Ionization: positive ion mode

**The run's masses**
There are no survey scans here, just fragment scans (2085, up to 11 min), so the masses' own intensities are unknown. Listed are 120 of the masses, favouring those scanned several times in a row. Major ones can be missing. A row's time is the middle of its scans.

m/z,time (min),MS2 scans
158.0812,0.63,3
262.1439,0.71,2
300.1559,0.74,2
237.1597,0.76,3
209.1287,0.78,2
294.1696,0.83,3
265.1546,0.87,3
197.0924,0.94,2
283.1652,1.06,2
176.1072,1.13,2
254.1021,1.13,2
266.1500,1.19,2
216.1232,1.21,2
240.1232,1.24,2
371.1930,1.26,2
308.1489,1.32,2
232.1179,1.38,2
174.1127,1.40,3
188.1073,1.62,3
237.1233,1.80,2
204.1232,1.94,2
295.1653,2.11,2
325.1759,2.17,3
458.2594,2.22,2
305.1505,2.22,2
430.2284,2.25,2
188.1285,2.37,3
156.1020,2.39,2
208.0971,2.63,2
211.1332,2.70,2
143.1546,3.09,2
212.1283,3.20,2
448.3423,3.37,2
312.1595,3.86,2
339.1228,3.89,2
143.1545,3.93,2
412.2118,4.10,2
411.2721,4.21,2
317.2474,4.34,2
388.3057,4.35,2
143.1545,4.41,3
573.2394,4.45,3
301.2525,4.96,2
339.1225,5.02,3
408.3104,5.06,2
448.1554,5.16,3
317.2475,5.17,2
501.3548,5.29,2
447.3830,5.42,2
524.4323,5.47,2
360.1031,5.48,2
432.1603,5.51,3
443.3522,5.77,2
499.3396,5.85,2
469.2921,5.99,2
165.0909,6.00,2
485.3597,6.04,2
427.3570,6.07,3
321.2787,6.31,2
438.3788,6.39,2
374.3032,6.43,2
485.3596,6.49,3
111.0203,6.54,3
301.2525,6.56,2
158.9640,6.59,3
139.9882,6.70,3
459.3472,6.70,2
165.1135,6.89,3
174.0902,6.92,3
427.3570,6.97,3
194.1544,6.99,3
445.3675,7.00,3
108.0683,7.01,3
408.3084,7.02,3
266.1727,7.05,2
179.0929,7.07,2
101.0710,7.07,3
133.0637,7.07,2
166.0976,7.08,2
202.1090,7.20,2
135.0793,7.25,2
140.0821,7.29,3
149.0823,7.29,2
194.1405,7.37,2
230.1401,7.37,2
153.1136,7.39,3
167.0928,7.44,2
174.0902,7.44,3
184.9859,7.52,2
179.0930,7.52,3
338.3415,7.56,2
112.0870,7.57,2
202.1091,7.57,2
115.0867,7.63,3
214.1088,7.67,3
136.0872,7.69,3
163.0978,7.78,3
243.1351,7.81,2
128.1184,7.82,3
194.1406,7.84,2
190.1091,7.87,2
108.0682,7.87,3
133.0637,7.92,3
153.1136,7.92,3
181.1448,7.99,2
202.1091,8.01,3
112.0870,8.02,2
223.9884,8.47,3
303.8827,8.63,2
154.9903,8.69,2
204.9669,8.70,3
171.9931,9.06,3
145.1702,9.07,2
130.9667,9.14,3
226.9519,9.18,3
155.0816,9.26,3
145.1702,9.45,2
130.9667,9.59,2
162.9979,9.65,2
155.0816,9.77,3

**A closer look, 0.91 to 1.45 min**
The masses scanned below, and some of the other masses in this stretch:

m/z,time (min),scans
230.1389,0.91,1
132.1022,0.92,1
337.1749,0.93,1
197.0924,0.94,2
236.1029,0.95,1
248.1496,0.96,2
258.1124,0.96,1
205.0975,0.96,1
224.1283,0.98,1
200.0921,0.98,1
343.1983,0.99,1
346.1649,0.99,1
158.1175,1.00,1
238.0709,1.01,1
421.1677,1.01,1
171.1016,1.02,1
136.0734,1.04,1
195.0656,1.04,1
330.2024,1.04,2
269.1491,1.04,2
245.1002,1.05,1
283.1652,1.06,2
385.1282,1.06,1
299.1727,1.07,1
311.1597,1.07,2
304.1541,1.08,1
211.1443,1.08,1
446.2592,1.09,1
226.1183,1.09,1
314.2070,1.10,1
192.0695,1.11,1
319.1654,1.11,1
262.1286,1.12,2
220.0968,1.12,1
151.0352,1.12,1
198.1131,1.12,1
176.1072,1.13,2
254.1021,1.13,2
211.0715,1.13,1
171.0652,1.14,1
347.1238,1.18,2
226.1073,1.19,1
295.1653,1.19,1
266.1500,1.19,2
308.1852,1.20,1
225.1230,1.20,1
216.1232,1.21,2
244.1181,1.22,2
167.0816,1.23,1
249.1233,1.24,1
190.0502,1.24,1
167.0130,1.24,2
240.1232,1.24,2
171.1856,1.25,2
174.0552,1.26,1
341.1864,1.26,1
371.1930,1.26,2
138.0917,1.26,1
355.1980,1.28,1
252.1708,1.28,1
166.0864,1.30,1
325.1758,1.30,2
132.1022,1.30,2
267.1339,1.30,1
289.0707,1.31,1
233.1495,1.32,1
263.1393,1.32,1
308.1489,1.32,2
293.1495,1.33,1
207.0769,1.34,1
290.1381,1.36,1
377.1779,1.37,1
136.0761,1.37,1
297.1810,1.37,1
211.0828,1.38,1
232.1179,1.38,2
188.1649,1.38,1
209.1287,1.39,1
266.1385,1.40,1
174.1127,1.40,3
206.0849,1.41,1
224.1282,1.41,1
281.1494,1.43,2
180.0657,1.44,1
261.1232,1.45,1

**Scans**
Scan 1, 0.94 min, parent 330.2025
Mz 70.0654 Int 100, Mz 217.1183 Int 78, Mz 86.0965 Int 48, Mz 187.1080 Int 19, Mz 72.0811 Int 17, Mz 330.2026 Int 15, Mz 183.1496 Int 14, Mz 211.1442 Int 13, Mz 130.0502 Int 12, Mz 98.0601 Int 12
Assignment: C15H28N3O5+; most likely C15H27N3O5 as [M+H]+. No structure assigned. (p = 0.91).
Peak formulas, by exact mass:
  330.2026 C15H28N3O5+ (precursor)
  217.1183 C9H17N2O4+
  211.1442 C11H19N2O2+
  187.1080 C8H15N2O3+
  183.1496 C10H19N2O+
  130.0502 C5H8NO3+
  98.0601 C5H8NO+
  86.0965 C5H12N+
  72.0811 C4H10N+
  70.0654 C4H8N+
Possible structures for C15H27N3O5 [M+H]+ (probability):
  Ile-Pro-Thr, CCC(C)C(N)C(=O)N1CCCC1C(=O)NC(C(=O)O)C(C)O, p=9%
  Leu-Pro-Thr, CC(C)CC(N)C(=O)N1CCCC1C(=O)NC(C(=O)O)C(C)O, p=6%
  not listed, p=85%

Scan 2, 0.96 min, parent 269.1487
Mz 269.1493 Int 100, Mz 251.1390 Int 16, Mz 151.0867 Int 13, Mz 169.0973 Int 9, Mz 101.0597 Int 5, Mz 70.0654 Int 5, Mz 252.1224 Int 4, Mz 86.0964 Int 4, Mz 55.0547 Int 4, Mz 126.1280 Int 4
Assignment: Best ion formula, uncertain: C13H21N2O4+. This scan alone may not settle the call. (p = 0.59).
Peak formulas, by exact mass:
  269.1493 C13H21N2O4+ (precursor)
  252.1224 C13H18NO4+ (NH3 lost)
  251.1390 C13H19N2O3+ (H2O lost)
  169.0973 C8H13N2O2+
  151.0867 C8H11N2O+
  126.1280 C8H16N+
  101.0597 C5H9O2+
  86.0964 C5H12N+
  70.0654 C4H8N+
  55.0547 C4H7+

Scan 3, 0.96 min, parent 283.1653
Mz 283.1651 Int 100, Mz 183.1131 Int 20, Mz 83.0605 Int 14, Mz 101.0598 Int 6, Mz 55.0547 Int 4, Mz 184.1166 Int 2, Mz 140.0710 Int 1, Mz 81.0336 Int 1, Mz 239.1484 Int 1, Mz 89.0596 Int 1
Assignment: Best ion formula, uncertain: C14H23N2O4+. (p = 0.62).
Peak formulas, by exact mass:
  283.1651 C14H23N2O4+ (precursor)
  183.1131 C9H15N2O2+
  140.0710 C7H10NO2+
  101.0598 C5H9O2+
  83.0605 C4H7N2+
  81.0336 C5H5O+
  55.0547 C4H7+
Possible structures for C14H23N2O4 [M]+ (probability):
  Cc1n(CCCCC(=O)O)cc[n+]1CCCCC(=O)O (in silico), p=16%
  not listed, p=84%

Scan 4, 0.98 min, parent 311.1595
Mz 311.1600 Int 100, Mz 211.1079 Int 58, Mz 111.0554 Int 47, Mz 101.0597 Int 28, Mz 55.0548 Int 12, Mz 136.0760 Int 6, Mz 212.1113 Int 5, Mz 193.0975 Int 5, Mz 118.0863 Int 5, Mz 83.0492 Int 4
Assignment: Ranked ion formulas (unconfirmed): C15H23N2O5+ 0.69. Top candidate: [M+H]+ of C15H22N2O5. If C15H23N2O5+: assigned product ions: 211.1079 C10H15N2O3+, 193.0975 C10H13N2O2+, 136.0760 C8H10NO+, 118.0863 C5H12NO2+, 111.0554 C5H7N2O+, 101.0597 C5H9O2+, 83.0492 C5H7O+, 55.0548 C4H7+.

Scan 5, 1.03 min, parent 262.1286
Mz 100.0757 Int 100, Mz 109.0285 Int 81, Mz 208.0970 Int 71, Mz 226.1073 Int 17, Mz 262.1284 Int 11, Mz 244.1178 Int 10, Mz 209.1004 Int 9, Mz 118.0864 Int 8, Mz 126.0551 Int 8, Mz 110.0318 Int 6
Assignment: C11H20NO6+; most likely C11H19NO6 as [M+H]+. No structure assigned. (p = 0.95).
Peak formulas, by exact mass:
  262.1284 C11H20NO6+ (precursor)
  244.1178 C11H18NO5+ (H2O lost)
  226.1073 C11H16NO4+ (2 H2O lost)
  208.0970 C11H14NO3+ (3 H2O lost)
  126.0551 C6H8NO2+
  118.0864 C5H12NO2+
  109.0285 C6H5O2+
  100.0757 C5H10NO+
Possible structures for C11H19NO6 [M+H]+ (probability):
  CC(O)(CC(=O)O)CC(=O)NCCCCC(=O)O (in silico), p=14%
  not listed, p=86%

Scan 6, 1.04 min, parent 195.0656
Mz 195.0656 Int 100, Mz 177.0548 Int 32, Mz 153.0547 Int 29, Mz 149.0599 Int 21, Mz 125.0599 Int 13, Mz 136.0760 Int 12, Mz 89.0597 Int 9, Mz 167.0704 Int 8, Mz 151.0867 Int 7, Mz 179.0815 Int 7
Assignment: Mass differences fit H2O to 177.0548, CO to 167.0704, C2H2O to 153.0547, CH2O2 to 149.0599. Low-mass fragments fit 153.0547 C8H9O3+, 125.0599 C7H9O2+, 89.0597 C4H9O2+. Often a marker: 89.0597 (polyethylene glycol unit); isomers are possible.

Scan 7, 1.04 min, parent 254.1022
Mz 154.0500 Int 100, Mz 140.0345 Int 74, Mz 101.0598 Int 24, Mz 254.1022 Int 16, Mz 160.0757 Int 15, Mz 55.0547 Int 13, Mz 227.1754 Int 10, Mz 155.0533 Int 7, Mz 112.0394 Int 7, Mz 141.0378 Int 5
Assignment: The ion is C12H16NO5+. (p = 0.99).
Peak formulas, by exact mass:
  254.1022 C12H16NO5+ (precursor)
  160.0757 C10H10NO+ (C2H6O4 lost)
  154.0500 C7H8NO3+
  140.0345 C6H6NO3+
  112.0394 C5H6NO2+
  101.0598 C5H9O2+
  55.0547 C4H7+

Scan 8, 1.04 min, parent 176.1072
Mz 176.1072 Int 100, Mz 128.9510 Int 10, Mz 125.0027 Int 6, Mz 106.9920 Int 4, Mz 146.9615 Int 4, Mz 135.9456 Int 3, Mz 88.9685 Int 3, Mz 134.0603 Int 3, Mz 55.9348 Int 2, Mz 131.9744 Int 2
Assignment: Mass differences fit C3H6 to 134.0603.

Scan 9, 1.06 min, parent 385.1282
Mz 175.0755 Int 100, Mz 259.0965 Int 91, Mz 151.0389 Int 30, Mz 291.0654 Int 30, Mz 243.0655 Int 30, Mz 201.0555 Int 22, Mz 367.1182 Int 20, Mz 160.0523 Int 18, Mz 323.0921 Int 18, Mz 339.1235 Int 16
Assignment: Formula only (level 4): ion C21H21O7+; adduct uncertain.
Peak formulas, by exact mass:
  367.1182 C21H19O6+ (H2O lost)
  339.1235 C20H19O5+ (CH2O2 lost)
  323.0921 C19H15O5+ (C2H6O2 lost)
  291.0654 C18H11O4+
  259.0965 C15H15O4+
  243.0655 C14H11O4+
  201.0555 C12H9O3+
  175.0755 C11H11O2+
  160.0523 C10H8O2+•
  151.0389 C8H7O3+

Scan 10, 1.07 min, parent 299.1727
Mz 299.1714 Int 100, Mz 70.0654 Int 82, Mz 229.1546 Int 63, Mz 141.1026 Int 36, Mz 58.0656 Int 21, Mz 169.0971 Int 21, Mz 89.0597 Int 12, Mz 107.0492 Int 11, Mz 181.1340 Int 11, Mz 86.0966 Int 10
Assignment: Ranked ion formulas (unconfirmed): C11H28N2O5P+ 0.22. Low-mass fragments fit 169.0971 C8H13N2O2+, 141.1026 C7H13N2O+, 107.0492 C7H7O+, 89.0597 C4H9O2+, 86.0966 C5H12N+, 70.0654 C4H8N+, 58.0656 C3H8N+. Often a marker: 89.0597 (polyethylene glycol unit), 70.0654 (proline immonium); isomers are possible.

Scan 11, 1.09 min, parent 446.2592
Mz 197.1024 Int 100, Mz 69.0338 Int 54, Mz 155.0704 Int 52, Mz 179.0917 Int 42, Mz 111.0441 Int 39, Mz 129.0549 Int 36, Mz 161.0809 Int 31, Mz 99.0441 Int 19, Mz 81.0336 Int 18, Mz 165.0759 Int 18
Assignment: Ranked ion formulas (unconfirmed): C18H40NO11+ 0.33. Low-mass fragments fit 165.0759 C6H13O5+, 161.0809 C7H13O4+, 155.0704 C8H11O3+, 129.0549 C6H9O3+, 111.0441 C6H7O2+, 99.0441 C5H7O2+, 81.0336 C5H5O+, 69.0338 C4H5O+.

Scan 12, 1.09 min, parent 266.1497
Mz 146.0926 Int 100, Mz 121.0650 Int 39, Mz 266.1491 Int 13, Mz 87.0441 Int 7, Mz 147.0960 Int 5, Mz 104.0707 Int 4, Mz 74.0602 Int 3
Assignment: Best ion formula, uncertain: C13H20N3O3+. (p = 0.71).
Peak formulas, by exact mass:
  266.1491 C13H20N3O3+ (precursor)
  146.0926 C5H12N3O2+
  121.0650 C8H9O+
  87.0441 C4H7O2+

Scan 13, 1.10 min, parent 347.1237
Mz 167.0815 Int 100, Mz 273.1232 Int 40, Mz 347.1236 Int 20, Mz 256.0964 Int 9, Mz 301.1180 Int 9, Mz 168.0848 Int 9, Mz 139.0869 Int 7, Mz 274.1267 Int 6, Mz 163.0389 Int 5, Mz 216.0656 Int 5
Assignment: C17H19N2O6+; most likely C17H18N2O6 as [M+H]+. No structure assigned. (p = 0.97).
Peak formulas, by exact mass:
  347.1236 C17H19N2O6+ (precursor)
  301.1180 C16H17N2O4+ (CH2O2 lost)
  273.1232 C15H17N2O3+ (C2H2O3 lost)
  256.0964 C15H14NO3+ (C2H5NO3 lost)
  216.0656 C12H10NO3+
  167.0815 C8H11N2O2+
  163.0389 C9H7O3+
  139.0869 C7H11N2O+

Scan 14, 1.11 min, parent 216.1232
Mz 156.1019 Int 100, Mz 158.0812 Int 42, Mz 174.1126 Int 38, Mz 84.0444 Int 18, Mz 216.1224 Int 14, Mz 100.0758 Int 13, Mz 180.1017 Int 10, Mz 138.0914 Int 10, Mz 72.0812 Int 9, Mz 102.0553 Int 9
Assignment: The ion is C10H18NO4+. (p = 1.00).
Peak formulas, by exact mass:
  216.1224 C10H18NO4+ (precursor)
  180.1017 C10H14NO2+ (2 H2O lost)
  174.1126 C8H16NO3+ (C2H2O lost)
  158.0812 C7H12NO3+ (C3H6O lost)
  156.1019 C8H14NO2+ (C2H4O2 lost)
  138.0914 C8H12NO+ (C2H6O3 lost)
  102.0553 C4H8NO2+
  100.0758 C5H10NO+
  84.0444 C4H6NO+
  72.0812 C4H10N+

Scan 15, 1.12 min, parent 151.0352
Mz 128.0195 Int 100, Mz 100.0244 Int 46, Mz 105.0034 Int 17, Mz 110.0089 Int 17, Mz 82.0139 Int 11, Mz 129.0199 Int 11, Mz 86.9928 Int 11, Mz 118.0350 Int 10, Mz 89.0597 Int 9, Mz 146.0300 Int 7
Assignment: Likely magnesium adduct ion: MgC5H7N2O2+. (p = 0.79)

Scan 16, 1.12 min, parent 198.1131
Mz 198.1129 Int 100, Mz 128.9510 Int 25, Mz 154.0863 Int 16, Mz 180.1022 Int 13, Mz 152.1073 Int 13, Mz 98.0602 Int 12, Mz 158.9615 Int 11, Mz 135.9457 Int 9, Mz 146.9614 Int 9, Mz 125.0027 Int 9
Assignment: Best ion formula, uncertain: C10H16NO3+. The call may need more than this one scan. (p = 0.55).
Peak formulas, by exact mass:
  198.1129 C10H16NO3+ (precursor)
  180.1022 C10H14NO2+ (H2O lost)
  154.0863 C8H12NO2+ (C2H4O lost)
  152.1073 C9H14NO+ (CH2O2 lost)
  98.0602 C5H8NO+

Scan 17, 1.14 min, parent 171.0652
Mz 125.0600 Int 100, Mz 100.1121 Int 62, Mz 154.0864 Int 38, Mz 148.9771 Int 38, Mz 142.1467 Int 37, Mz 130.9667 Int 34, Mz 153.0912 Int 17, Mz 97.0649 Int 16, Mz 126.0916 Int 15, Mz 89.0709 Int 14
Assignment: C8H11O4+; most likely C8H10O4 as [M+H]+. No structure assigned. Some main peaks are unassigned, so the spectrum may be mixed.

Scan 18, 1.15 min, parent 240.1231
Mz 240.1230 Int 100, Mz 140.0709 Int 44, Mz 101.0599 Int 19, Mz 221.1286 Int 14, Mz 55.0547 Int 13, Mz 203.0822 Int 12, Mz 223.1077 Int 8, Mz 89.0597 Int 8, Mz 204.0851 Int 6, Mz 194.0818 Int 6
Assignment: Best ion formula, uncertain: C12H18NO4+. (p = 0.83).
Peak formulas, by exact mass:
  240.1230 C12H18NO4+ (precursor)
  194.0818 C10H12NO3+ (C2H6O lost)
  140.0709 C7H10NO2+
  101.0599 C5H9O2+
  89.0597 C4H9O2+
  55.0547 C4H7+

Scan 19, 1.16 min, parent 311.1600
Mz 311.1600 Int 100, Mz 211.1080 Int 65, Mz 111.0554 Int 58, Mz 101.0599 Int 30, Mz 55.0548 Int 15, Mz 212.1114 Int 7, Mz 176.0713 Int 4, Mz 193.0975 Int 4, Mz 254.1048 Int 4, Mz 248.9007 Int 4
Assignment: Best ion formula, uncertain: C15H23N2O5+. Possibly formed in the source. (p = 0.60).
Peak formulas, by exact mass:
  311.1600 C15H23N2O5+ (precursor)
  211.1080 C10H15N2O3+
  193.0975 C10H13N2O2+
  176.0713 C10H10NO2+
  111.0554 C5H7N2O+
  101.0599 C5H9O2+
  55.0548 C4H7+

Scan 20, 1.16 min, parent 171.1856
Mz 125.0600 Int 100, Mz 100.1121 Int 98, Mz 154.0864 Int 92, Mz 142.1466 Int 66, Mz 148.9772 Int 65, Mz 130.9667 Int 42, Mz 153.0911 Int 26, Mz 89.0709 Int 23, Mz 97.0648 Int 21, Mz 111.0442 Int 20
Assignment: C10H23N2+; most likely C10H22N2 as [M+H]+. No structure assigned. Some main peaks are unassigned, so the spectrum may be mixed.

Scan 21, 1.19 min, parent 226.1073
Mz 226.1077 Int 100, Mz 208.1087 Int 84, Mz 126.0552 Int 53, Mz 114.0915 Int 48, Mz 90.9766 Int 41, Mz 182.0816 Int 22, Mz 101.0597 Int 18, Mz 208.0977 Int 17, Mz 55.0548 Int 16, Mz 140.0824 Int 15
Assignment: C11H16NO4+; most likely C11H15NO4 as [M+H]+. No structure assigned. (p = 0.91).
Peak formulas, by exact mass:
  226.1077 C11H16NO4+ (precursor)
  208.0977 C11H14NO3+ (H2O lost)
  182.0816 C9H12NO3+ (C2H4O lost)
  126.0552 C6H8NO2+
  114.0915 C6H12NO+
  101.0597 C5H9O2+
  55.0548 C4H7+

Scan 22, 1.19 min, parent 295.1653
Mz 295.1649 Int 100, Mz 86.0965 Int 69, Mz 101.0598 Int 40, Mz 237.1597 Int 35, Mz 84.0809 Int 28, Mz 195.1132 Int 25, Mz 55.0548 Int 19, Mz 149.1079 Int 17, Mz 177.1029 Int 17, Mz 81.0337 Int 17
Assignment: C15H23N2O4+; most likely C15H22N2O4 as [M+H]+. No structure assigned. (p = 0.89). Class: Carboxylic acids and derivatives.
Peak formulas, by exact mass:
  295.1649 C15H23N2O4+ (precursor)
  237.1597 C13H21N2O2+ (C2H2O2 lost)
  195.1132 C10H15N2O2+
  177.1029 C10H13N2O+
  149.1079 C9H13N2+
  101.0598 C5H9O2+
  86.0965 C5H12N+
  84.0809 C5H10N+
  81.0337 C5H5O+
  55.0548 C4H7+
Possible structures for C15H22N2O4 [M+H]+ (probability):
  H-Leu-Tyr-OH, CC(C)CC(N)C(=O)NC(Cc1ccc(O)cc1)C(=O)O, p=17%
  Ile-Tyr, CCC(C)C(N)C(=O)NC(Cc1ccc(O)cc1)C(=O)O, p=10%
  not listed, p=73%

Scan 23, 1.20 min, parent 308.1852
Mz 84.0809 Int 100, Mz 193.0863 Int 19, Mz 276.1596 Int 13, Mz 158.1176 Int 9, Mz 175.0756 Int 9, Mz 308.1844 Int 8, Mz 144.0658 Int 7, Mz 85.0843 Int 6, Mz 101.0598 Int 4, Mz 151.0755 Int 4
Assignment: Ranked ion formulas (unconfirmed): C17H26NO4+ 0.64. If C17H26NO4+: assigned ions: 276.1596 C16H22NO3+, 193.0863 C11H13O3+, 175.0756 C11H11O2+, 158.1176 C8H16NO2+, 144.0658 C6H10NO3+, 101.0598 C5H9O2+, 84.0809 C5H10N+. Mass differences fit CH4O to 276.1596.

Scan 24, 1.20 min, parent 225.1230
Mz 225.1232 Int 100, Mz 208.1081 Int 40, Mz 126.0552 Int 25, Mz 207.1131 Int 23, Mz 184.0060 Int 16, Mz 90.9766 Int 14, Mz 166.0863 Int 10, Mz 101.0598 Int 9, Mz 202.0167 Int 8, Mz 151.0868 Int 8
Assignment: Best ion formula, uncertain: C11H17N2O3+. This scan alone may not settle the call. (p = 0.78).
Peak formulas, by exact mass:
  225.1232 C11H17N2O3+ (precursor)
  207.1131 C11H15N2O2+ (H2O lost)
  166.0863 C9H12NO2+ (C2H5NO lost)
  151.0868 C8H11N2O+ (C3H6O2 lost)
  126.0552 C6H8NO2+ (C5H9NO lost)
  101.0598 C5H9O2+

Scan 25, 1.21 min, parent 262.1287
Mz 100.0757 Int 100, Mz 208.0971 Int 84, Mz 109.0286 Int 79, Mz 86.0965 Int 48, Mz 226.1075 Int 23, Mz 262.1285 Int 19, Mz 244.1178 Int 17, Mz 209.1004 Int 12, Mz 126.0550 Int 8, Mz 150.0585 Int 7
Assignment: C11H20NO6+; most likely C11H19NO6 as [M+H]+. No structure assigned. (p = 0.97).
Peak formulas, by exact mass:
  262.1285 C11H20NO6+ (precursor)
  244.1178 C11H18NO5+ (H2O lost)
  226.1075 C11H16NO4+ (2 H2O lost)
  208.0971 C11H14NO3+ (3 H2O lost)
  126.0550 C6H8NO2+
  109.0286 C6H5O2+
  100.0757 C5H10NO+
  86.0965 C5H12N+
Possible structures for C11H19NO6 [M+H]+ (probability):
  CC(O)(CC(=O)O)CC(=O)NCCCCC(=O)O (in silico), p=14%
  not listed, p=86%

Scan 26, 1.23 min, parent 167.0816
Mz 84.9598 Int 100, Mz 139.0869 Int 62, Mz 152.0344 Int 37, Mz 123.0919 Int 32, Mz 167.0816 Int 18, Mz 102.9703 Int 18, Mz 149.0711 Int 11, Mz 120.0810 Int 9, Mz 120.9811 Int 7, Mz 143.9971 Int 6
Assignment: C8H11N2O2+; most likely C8H10N2O2 as [M+H]+. No structure assigned. Some main peaks are unassigned, so the spectrum may be mixed.

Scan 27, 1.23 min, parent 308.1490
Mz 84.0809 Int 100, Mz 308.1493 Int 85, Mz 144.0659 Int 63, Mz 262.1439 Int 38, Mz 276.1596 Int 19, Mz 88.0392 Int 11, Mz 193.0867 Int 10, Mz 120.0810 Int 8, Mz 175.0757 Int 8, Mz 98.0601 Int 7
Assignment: C16H22NO5+; most likely C16H21NO5 as [M+H]+. No structure assigned. (p = 0.92).
Peak formulas, by exact mass:
  308.1493 C16H22NO5+ (precursor)
  262.1439 C15H20NO3+ (CH2O2 lost)
  193.0867 C11H13O3+
  175.0757 C11H11O2+
  144.0659 C6H10NO3+
  120.0810 C8H10N+
  98.0601 C5H8NO+
  88.0392 C3H6NO2+
  84.0809 C5H10N+

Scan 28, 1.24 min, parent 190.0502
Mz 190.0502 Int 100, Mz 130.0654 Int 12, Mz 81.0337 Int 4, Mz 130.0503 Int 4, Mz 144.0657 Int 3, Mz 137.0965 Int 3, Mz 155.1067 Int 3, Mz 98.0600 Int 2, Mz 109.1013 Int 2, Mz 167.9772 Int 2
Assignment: Best ion formula, uncertain: C10H8NO3+. The call may need more than this one scan.

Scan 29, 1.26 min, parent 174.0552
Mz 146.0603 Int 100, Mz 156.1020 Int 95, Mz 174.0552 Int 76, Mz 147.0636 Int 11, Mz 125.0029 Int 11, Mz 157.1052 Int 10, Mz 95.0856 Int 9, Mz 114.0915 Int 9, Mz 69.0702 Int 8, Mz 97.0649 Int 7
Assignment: C10H8NO2+; most likely C10H7NO2 as [M+H]+. No structure assigned.

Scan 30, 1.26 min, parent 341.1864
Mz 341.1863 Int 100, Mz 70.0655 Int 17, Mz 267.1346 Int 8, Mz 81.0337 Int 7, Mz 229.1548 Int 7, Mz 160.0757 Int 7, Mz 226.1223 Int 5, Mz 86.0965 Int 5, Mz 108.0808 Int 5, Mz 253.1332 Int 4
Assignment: Best ion formula, uncertain: C20H25N2O3+. This scan alone may not settle the call. (p = 0.72).
Peak formulas, by exact mass:
  341.1863 C20H25N2O3+ (precursor)
  253.1332 C16H17N2O+ (C4H8O2 lost)
  226.1223 C15H16NO+
  160.0757 C10H10NO+
  108.0808 C7H10N+
  86.0965 C5H12N+
  81.0337 C5H5O+
  70.0655 C4H8N+

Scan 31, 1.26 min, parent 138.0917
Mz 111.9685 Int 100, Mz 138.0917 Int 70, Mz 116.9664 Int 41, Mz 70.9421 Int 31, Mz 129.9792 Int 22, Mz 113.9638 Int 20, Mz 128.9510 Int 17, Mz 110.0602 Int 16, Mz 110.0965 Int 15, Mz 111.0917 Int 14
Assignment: Best ion formula, uncertain: C8H12NO+. The call may need more than this one scan. Some main peaks are unassigned, so the spectrum may be mixed.

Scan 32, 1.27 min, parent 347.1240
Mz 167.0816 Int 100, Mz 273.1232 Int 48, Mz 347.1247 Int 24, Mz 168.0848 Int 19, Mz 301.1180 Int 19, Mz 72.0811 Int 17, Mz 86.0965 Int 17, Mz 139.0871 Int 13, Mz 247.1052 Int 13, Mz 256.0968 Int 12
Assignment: C17H19N2O6+; most likely C17H18N2O6 as [M+H]+. No structure assigned. (p = 0.91).
Peak formulas, by exact mass:
  347.1247 C17H19N2O6+ (precursor)
  301.1180 C16H17N2O4+ (CH2O2 lost)
  273.1232 C15H17N2O3+ (C2H2O3 lost)
  256.0968 C15H14NO3+ (C2H5NO3 lost)
  167.0816 C8H11N2O2+
  139.0871 C7H11N2O+
  86.0965 C5H12N+
  72.0811 C4H10N+

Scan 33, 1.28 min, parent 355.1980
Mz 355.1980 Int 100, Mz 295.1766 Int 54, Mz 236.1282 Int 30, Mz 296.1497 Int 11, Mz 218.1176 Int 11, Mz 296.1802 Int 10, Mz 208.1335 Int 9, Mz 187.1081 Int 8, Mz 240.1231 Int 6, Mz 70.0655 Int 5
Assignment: Ranked ion formulas (unconfirmed): C16H27N4O5+ 0.88. Top candidate: [M+H]+ of C16H26N4O5. If C16H27N4O5+: assigned ions: 296.1497 C15H22NO5+, 295.1766 C14H23N4O3+, 240.1231 C12H18NO4+, 236.1282 C13H18NO3+, 218.1176 C13H16NO2+, 208.1335 C12H18NO2+, 187.1081 C8H15N2O3+, 70.0655 C4H8N+. Mass differences fit C2H4O2 to 295.1766.

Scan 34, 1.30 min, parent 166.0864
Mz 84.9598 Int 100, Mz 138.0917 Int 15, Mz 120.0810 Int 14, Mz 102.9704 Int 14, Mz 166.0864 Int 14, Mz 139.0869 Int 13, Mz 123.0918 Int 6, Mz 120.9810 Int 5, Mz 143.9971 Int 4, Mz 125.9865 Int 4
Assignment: The ion is C9H12NO2+. Some main peaks are unassigned, so the spectrum may be mixed.

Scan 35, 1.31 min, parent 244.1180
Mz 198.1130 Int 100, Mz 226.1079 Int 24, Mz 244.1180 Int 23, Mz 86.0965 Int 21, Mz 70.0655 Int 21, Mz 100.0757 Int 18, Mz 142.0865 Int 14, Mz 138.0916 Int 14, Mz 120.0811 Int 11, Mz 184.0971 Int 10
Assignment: C11H18NO5+; most likely C11H17NO5 as [M+H]+. No structure assigned. (p = 0.88). Class: Carboxylic acids and derivatives.
Peak formulas, by exact mass:
  244.1180 C11H18NO5+ (precursor)
  226.1079 C11H16NO4+ (H2O lost)
  198.1130 C10H16NO3+ (CH2O2 lost)
  184.0971 C9H14NO3+ (C2H4O2 lost)
  142.0865 C7H12NO2+
  138.0916 C8H12NO+
  120.0811 C8H10N+
  100.0757 C5H10NO+
  86.0965 C5H12N+
  70.0655 C4H8N+
Possible structures for C11H17NO5 [M+H]+ (probability):
  CC(C)C(NC(=O)CC=CCC(=O)O)C(=O)O (in silico), p=11%
  not listed, p=89%

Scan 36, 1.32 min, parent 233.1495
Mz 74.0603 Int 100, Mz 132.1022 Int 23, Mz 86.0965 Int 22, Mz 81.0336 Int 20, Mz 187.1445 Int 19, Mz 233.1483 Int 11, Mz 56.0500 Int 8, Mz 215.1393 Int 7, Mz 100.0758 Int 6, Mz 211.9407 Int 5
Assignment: C10H21N2O4+; most likely C10H20N2O4 as [M+H]+. No structure assigned. (p = 0.95). Class: Carboxylic acids and derivatives.
Peak formulas, by exact mass:
  233.1483 C10H21N2O4+ (precursor)
  215.1393 C10H19N2O3+ (H2O lost)
  187.1445 C9H19N2O2+ (CH2O2 lost)
  132.1022 C6H14NO2+
  100.0758 C5H10NO+
  86.0965 C5H12N+
  81.0336 C5H5O+
  74.0603 C3H8NO+
  56.0500 C3H6N+

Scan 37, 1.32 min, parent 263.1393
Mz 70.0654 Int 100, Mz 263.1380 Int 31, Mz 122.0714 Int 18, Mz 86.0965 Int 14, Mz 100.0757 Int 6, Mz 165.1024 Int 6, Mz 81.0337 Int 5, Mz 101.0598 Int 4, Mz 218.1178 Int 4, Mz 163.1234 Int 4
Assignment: [M+H]+ of C14H18N2O3; a weak lead is Prolylyphenylalanine, O=C(O)C(Cc1ccccc1)NC(=O)C1CCCN1 or something close to it. (p = 0.65). Class: Carboxylic acids and derivatives.
Peak formulas, by exact mass:
  263.1380 C14H19N2O3+ (precursor)
  218.1178 C13H16NO2+ (CH3NO lost)
  165.1024 C9H13N2O+ (C5H6O2 lost)
  101.0598 C5H9O2+
  100.0757 C5H10NO+
  86.0965 C5H12N+
  81.0337 C5H5O+
  70.0654 C4H8N+

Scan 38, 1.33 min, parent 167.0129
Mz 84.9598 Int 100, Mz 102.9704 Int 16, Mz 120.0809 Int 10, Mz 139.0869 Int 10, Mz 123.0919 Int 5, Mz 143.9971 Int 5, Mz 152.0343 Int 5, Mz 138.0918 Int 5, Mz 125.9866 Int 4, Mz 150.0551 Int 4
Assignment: Likely inorganic or metal-containing ion. (p = 0.80)

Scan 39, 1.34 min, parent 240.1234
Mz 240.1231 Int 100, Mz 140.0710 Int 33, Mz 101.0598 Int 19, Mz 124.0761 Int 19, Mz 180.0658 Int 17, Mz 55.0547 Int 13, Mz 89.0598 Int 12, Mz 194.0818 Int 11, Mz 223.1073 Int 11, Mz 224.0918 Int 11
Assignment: C12H18NO4+; most likely C12H17NO4 as [M+H]+. No structure assigned. (p = 0.84).
Peak formulas, by exact mass:
  240.1231 C12H18NO4+ (precursor)
  224.0918 C11H14NO4+ (CH4 lost)
  194.0818 C10H12NO3+ (C2H6O lost)
  180.0658 C9H10NO3+ (C3H8O lost)
  140.0710 C7H10NO2+
  124.0761 C7H10NO+
  101.0598 C5H9O2+
  89.0598 C4H9O2+
  55.0547 C4H7+

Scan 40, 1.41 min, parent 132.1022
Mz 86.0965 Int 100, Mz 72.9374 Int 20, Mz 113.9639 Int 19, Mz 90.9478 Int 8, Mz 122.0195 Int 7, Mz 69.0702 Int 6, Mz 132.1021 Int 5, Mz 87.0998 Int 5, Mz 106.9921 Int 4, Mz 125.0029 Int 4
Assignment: C6H14NO2+; most likely C6H13NO2 as [M+H]+. No structure assigned. (p = 0.99). Class: Carboxylic acids and derivatives.
Peak formulas, by exact mass:
  132.1021 C6H14NO2+ (precursor)
  86.0965 C5H12N+ (CH2O2 lost)
  69.0702 C5H9+ (CH5NO2 lost)
Possible structures for C6H13NO2 [M+H]+ (probability):
  Leucine, CC(C)CC(N)C(=O)O, p=29%
  Isoleucine, CCC(C)C(N)C(=O)O, p=12%
  Norleucine, CCCCC(N)C(=O)O, p=5%
  not listed, p=54%

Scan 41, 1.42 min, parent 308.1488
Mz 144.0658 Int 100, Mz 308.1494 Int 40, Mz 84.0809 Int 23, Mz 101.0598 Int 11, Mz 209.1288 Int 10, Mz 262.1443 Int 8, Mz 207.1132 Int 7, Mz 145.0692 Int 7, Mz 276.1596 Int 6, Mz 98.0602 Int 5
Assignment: C16H22NO5+; most likely C16H21NO5 as [M+H]+. No structure assigned. (p = 0.72).
Peak formulas, by exact mass:
  308.1494 C16H22NO5+ (precursor)
  262.1443 C15H20NO3+ (CH2O2 lost)
  144.0658 C6H10NO3+
  101.0598 C5H9O2+
  98.0602 C5H8NO+
  84.0809 C5H10N+
Possible structures for C16H21NO5 [M+H]+ (probability):
  2-(4-phenylbutanoylamino)hexanedioic acid, O=C(O)CCCC(NC(=O)CCCc1ccccc1)C(=O)O, p=21%
  not listed, p=79%

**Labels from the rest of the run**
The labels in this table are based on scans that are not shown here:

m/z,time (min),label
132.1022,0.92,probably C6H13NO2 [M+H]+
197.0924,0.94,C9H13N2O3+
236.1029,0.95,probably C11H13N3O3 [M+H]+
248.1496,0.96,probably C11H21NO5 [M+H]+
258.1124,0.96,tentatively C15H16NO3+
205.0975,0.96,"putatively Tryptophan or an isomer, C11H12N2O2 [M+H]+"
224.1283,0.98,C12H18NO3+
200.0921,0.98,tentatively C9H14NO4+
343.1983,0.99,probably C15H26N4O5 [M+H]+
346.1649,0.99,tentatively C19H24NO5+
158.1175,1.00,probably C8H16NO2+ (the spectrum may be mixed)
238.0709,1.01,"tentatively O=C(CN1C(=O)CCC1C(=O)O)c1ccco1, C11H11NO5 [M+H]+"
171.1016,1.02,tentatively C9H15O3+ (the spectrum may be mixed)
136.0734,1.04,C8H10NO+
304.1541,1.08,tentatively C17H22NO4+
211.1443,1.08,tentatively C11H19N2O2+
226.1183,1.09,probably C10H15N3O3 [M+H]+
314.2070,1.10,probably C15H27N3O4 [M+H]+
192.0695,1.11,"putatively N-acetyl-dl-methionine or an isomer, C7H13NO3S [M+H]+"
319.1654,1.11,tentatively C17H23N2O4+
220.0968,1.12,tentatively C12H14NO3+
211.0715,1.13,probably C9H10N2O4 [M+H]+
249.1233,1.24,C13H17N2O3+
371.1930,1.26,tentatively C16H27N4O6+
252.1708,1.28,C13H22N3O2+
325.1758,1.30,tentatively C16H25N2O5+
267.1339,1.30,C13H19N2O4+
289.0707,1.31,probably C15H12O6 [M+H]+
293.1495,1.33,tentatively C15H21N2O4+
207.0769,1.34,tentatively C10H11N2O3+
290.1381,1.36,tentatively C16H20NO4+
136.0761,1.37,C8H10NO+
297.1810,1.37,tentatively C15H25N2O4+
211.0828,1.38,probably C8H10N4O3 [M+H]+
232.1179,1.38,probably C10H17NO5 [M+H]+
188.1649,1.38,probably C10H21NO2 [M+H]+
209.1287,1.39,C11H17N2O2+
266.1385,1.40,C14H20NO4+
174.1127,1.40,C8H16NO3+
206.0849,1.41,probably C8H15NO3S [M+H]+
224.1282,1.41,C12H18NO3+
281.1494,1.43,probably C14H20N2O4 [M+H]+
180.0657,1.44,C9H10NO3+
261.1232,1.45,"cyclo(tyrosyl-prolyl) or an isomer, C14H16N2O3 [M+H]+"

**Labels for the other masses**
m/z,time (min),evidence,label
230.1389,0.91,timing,probably [M+H-H2O]+ of the molecule that gives 248.1496 (C11H21NO5)
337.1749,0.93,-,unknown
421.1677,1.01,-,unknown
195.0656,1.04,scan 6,unknown
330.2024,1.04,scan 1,probably C15H27N3O5 [M+H]+
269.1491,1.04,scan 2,tentatively C13H21N2O4+
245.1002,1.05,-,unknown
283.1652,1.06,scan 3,tentatively C14H23N2O4+
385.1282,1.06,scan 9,C21H21O7+
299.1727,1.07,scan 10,unknown
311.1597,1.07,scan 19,tentatively C15H23N2O5+
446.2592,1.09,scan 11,unknown
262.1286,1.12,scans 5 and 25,probably C11H19NO6 [M+H]+
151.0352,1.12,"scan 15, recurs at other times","probably a magnesium adduct ion (perhaps background, or a peak's tail)"
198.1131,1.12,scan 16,tentatively C10H16NO3+
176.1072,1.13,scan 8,unknown
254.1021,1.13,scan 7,C12H16NO5+
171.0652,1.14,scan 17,probably C8H10O4 [M+H]+ (the spectrum may be mixed)
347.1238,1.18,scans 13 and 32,probably C17H18N2O6 [M+H]+
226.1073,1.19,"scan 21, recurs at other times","probably C11H15NO4 [M+H]+ (perhaps background, or a peak's tail)"
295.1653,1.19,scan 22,probably C15H22N2O4 [M+H]+
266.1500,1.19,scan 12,tentatively C13H20N3O3+
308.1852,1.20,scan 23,unknown
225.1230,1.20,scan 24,tentatively C11H17N2O3+
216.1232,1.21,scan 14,C10H18NO4+
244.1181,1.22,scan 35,probably C11H17NO5 [M+H]+
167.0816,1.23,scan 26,probably C8H10N2O2 [M+H]+ (the spectrum may be mixed)
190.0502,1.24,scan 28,tentatively C10H8NO3+
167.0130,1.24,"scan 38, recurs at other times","probably an inorganic or metal-containing ion (perhaps background, or a peak's tail)"
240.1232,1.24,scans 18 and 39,probably C12H17NO4 [M+H]+
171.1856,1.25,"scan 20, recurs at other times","probably C10H22N2 [M+H]+ (the spectrum may be mixed) (perhaps background, or a peak's tail)"
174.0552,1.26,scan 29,probably C10H7NO2 [M+H]+
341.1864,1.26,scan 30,tentatively C20H25N2O3+
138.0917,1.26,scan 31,tentatively C8H12NO+ (the spectrum may be mixed)
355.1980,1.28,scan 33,unknown
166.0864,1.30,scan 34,probably C9H12NO2+ (the spectrum may be mixed)
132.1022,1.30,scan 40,probably C6H13NO2 [M+H]+
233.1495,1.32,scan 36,probably C10H20N2O4 [M+H]+
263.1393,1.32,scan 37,"tentatively Prolylyphenylalanine or an isomer, C14H18N2O3 [M+H]+"
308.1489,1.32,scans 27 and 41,probably C16H21NO5 [M+H]+
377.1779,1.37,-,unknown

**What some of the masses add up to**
- At 0.96 min, 2 masses probably come from one molecule, C11H21NO5: 248.1496 [M+H]+ and 230.1389 [M+H-H2O]+.